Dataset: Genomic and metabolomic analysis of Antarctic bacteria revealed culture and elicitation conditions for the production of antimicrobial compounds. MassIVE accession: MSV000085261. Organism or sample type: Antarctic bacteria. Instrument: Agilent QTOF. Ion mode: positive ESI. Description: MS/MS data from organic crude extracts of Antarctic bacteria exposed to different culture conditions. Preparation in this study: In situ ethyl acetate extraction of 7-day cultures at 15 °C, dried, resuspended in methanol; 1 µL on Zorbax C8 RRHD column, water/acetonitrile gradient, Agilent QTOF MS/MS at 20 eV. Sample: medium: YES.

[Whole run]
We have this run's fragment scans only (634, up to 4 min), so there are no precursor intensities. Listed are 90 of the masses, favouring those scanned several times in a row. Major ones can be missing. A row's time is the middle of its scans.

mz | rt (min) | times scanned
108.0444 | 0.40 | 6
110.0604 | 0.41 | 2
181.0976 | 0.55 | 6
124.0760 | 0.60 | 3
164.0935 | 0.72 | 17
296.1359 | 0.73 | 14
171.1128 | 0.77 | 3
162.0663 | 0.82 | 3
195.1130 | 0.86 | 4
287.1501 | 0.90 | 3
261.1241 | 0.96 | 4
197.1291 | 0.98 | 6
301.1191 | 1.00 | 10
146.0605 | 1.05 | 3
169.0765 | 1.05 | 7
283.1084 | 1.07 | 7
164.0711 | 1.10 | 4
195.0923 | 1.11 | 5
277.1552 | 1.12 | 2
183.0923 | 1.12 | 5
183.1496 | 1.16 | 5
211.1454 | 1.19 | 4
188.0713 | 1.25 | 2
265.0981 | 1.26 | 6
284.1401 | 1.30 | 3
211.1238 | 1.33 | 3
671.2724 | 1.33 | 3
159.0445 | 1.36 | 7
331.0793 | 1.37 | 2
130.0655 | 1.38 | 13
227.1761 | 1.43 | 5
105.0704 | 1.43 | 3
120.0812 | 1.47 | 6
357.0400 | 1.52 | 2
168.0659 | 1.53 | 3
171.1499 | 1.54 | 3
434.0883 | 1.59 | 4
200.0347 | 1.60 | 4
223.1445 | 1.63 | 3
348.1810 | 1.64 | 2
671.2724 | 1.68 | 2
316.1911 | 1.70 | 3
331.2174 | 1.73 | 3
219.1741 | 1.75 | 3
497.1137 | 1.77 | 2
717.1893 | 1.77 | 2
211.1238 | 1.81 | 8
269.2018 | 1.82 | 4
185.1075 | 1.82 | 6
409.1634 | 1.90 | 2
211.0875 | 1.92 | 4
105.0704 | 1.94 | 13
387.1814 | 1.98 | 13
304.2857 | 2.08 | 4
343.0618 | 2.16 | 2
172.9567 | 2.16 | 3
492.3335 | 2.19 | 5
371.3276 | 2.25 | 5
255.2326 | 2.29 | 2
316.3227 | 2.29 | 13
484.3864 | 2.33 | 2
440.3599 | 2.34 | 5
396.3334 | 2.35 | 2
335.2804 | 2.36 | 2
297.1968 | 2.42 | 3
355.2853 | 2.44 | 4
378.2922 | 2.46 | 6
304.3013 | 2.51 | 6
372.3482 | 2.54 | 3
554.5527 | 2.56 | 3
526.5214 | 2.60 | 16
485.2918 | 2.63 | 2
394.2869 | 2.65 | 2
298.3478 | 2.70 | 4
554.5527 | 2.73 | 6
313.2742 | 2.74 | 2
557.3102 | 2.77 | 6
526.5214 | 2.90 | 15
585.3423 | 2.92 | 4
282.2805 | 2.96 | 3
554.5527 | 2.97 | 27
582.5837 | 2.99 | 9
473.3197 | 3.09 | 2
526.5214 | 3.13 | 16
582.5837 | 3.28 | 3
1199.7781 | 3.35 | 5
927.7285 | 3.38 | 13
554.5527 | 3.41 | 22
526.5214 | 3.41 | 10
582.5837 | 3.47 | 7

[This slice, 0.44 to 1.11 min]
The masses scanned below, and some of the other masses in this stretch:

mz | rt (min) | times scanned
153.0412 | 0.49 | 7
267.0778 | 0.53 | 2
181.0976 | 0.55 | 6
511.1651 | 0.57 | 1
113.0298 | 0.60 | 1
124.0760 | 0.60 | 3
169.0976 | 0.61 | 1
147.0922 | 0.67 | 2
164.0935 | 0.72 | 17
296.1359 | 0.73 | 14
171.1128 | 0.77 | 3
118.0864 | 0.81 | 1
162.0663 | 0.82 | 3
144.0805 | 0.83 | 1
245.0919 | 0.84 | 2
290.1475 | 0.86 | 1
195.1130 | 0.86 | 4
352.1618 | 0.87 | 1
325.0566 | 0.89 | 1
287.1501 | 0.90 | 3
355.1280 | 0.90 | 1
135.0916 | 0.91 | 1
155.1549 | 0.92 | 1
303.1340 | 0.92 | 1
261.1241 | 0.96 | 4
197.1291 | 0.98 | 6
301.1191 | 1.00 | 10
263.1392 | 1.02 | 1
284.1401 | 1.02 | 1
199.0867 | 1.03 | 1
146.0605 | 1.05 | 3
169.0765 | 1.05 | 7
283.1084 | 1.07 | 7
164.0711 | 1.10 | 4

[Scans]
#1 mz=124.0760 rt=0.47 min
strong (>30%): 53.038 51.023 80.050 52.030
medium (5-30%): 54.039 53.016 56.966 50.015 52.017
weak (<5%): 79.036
Ion C7H10NO+, likely [M+H]+ of C7H9NO; structure open. Likely class: Pyridines and derivatives.
Peaks:
- 51.023 = C4H3+ (C3H7NO lost)
- 52.017 = C3H2N+ (C4H8O lost)
- 53.038 = C4H5+ (C3H5NO lost)
- 80.050 = C5H6N+ (C2H4O lost)

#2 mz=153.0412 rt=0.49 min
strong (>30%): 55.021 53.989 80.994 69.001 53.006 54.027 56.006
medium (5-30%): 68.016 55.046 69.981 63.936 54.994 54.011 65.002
Best ion formula, uncertain: C5H5N4O2+. This scan alone may not settle the call. Some main peaks are unassigned, so the spectrum may be mixed.

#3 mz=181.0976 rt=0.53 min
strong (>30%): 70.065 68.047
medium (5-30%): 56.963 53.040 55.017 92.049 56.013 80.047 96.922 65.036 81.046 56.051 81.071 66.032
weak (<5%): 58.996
The ion is C9H13N2O2+.
Peaks:
- 53.040 = C4H5+
- 55.017 = C3H3O+
- 56.013 = C2H2NO+
- 56.051 = C3H6N+
- 66.032 = C4H4N+
- 70.065 = C4H8N+
- 81.071 = C6H9+
- 92.049 = C6H6N+ (C3H7NO2 lost)

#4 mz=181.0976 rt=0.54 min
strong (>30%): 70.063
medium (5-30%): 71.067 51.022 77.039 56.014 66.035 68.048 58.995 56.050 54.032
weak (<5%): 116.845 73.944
The ion is C9H13N2O2+.
Peaks:
- 51.022 = C4H3+
- 54.032 = C3H4N+
- 56.014 = C2H2NO+
- 56.050 = C3H6N+
- 66.035 = C4H4N+
- 68.048 = C4H6N+
- 70.063 = C4H8N+
- 77.039 = C6H5+

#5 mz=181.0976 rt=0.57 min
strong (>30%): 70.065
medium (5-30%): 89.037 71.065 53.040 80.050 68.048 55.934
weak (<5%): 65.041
The ion is C9H13N2O2+.
Peaks:
- 53.040 = C4H5+
- 68.048 = C4H6N+
- 70.065 = C4H8N+
- 80.050 = C5H6N+

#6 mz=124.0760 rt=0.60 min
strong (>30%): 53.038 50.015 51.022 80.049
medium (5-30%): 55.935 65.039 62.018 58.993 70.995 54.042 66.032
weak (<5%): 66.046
Ion C7H10NO+, likely [M+H]+ of C7H9NO; structure open.
Possible structures for C7H9NO [M+H]+ (probability):
- 2-Amino-4-methylphenol, Cc1ccc(O)c(N)c1 (24%)
- 4-amino-2-methylphenol, Cc1cc(N)ccc1O (22%)
- 5-Amino-2-methylphenol, Cc1ccc(N)cc1O (5%)
- 2,6-Dimethyl-3-hydroxypyridine, Cc1ccc(O)c(C)n1 (3%)
- 4-hydroxy-6-methylaniline, Cc1cc(O)ccc1N (3%)
- something else (43%)
Peaks:
- 51.022 = C4H3+ (C3H7NO lost)
- 53.038 = C4H5+ (C3H5NO lost)
- 65.039 = C5H5+ (C2H5NO lost)
- 66.032 = C4H4N+ (C3H6O lost)
- 80.049 = C5H6N+ (C2H4O lost)

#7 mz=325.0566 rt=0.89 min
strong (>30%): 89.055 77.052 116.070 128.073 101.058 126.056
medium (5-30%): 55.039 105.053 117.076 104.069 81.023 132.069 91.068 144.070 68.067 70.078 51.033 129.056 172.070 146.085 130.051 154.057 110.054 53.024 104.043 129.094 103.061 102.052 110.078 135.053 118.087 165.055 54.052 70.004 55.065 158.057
By mass alone: 118.087 C5H12NO2+, 116.070 C5H10NO2+, 105.053 C4H9O3+, 104.069 C4H10NO2+.

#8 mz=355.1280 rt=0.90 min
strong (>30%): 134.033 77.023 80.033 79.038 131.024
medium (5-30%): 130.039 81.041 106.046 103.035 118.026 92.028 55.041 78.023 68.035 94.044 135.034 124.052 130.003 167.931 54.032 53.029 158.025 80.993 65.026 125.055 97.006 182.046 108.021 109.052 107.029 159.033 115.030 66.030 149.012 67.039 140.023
By mass alone: 79.038 C2H7O3+, 54.032 C3H4N+.

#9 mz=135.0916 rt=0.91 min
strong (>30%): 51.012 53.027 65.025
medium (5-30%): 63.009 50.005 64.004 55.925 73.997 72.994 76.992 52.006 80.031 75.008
Best ion formula, uncertain: C8H11N2+.
Possible structures for C8H10N2 [M+H]+ (probability):
- 5,6,7,8-tetrahydroquinoxaline, c1cnc2c(n1)CCCC2 (13%)
- something else (87%)

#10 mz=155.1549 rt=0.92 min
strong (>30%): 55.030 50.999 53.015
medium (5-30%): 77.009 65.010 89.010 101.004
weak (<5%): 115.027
Best ion formula, uncertain: C9H19N2+. This scan alone may not settle the call.

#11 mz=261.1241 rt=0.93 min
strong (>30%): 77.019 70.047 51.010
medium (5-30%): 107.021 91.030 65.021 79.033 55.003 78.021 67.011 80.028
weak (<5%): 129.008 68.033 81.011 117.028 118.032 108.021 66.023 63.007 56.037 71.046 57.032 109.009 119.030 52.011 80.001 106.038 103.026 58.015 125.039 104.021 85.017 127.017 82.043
The ion is C14H17N2O3+. This scan alone may not settle the call. Some main peaks are unassigned, so the spectrum may be mixed.

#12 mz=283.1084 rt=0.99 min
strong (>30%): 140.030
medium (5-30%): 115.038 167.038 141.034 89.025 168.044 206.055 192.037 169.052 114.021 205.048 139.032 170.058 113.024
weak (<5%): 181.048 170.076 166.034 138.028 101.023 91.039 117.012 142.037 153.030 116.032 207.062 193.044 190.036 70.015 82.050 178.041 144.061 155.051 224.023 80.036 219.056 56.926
The ion is C16H15N2O3+. This scan alone may not settle the call. Some main peaks are unassigned, so the spectrum may be mixed.

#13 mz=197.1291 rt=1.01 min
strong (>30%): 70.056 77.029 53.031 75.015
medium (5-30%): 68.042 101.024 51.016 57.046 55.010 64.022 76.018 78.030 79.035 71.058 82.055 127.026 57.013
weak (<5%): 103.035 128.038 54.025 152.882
Best ion formula, uncertain: C10H17N2O2+. This scan alone may not settle the call. Some main peaks are unassigned, so the spectrum may be mixed.

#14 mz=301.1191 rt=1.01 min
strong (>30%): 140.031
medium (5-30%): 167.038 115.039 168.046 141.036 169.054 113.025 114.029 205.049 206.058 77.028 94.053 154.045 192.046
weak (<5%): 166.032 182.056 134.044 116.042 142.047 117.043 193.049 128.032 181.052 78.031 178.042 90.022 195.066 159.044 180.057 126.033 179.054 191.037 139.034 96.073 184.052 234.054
The ion is C16H17N2O4+. This scan alone may not settle the call. Some main peaks are unassigned, so the spectrum may be mixed.

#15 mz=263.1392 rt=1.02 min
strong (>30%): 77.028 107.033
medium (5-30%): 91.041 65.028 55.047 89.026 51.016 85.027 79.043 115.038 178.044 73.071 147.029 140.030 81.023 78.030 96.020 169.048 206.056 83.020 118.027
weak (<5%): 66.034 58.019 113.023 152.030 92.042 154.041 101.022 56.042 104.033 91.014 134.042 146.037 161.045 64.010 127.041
The ion is C14H19N2O3+. This scan alone may not settle the call. Some main peaks are unassigned, so the spectrum may be mixed.

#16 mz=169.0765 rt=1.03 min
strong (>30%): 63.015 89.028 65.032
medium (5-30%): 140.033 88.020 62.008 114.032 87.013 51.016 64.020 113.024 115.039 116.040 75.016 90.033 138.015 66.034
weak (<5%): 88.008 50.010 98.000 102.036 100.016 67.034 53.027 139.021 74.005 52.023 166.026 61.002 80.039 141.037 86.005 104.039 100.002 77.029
The ion is C11H9N2+. This scan alone may not settle the call. Some main peaks are unassigned, so the spectrum may be mixed.

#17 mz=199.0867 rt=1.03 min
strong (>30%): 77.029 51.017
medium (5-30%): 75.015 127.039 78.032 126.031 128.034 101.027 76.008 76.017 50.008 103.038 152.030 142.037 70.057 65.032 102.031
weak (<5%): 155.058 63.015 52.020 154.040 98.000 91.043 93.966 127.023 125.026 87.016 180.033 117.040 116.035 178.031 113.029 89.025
The ion is C12H11N2O+. This scan alone may not settle the call. Some main peaks are unassigned, so the spectrum may be mixed.

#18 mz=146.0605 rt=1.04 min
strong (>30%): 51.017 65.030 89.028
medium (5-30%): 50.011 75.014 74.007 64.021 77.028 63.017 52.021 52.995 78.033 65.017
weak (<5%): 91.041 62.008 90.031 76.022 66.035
The ion is C9H8NO+. Some main peaks are unassigned, so the spectrum may be mixed.

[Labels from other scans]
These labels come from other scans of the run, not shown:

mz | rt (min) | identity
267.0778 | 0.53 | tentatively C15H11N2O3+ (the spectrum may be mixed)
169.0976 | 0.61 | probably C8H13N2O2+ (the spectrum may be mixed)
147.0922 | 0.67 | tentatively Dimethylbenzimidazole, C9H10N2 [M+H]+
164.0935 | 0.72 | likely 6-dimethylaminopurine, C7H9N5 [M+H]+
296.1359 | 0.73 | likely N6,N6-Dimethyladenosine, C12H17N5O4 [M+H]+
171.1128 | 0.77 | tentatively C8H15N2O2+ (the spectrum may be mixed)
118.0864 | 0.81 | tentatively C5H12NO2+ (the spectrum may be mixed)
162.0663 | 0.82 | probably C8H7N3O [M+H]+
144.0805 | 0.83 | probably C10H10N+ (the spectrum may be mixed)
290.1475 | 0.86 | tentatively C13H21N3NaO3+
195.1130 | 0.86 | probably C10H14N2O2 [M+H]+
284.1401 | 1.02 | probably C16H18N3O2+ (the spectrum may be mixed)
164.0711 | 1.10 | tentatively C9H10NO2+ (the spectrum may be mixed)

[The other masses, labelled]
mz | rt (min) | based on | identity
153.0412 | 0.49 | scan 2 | tentatively C5H5N4O2+ (the spectrum may be mixed)
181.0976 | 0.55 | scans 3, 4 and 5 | C9H13N2O2+
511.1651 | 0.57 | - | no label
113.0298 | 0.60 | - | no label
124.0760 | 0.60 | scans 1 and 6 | probably C7H9NO [M+H]+
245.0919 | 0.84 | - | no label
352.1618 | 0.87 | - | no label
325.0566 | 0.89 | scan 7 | no label
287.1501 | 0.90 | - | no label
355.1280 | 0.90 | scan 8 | no label
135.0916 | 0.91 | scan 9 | tentatively C8H11N2+
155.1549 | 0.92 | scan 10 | tentatively C9H19N2+
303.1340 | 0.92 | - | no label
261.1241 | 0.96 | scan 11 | probably C14H17N2O3+ (the spectrum may be mixed)
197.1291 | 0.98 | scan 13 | tentatively C10H17N2O2+ (the spectrum may be mixed)
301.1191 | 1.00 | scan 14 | probably C16H17N2O4+ (the spectrum may be mixed)
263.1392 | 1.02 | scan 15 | probably C14H19N2O3+ (the spectrum may be mixed)
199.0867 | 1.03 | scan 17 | probably C12H11N2O+ (the spectrum may be mixed)
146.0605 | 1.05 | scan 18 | probably C9H8NO+ (the spectrum may be mixed)
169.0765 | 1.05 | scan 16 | probably C11H9N2+ (the spectrum may be mixed)
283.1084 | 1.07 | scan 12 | probably C16H15N2O3+ (the spectrum may be mixed)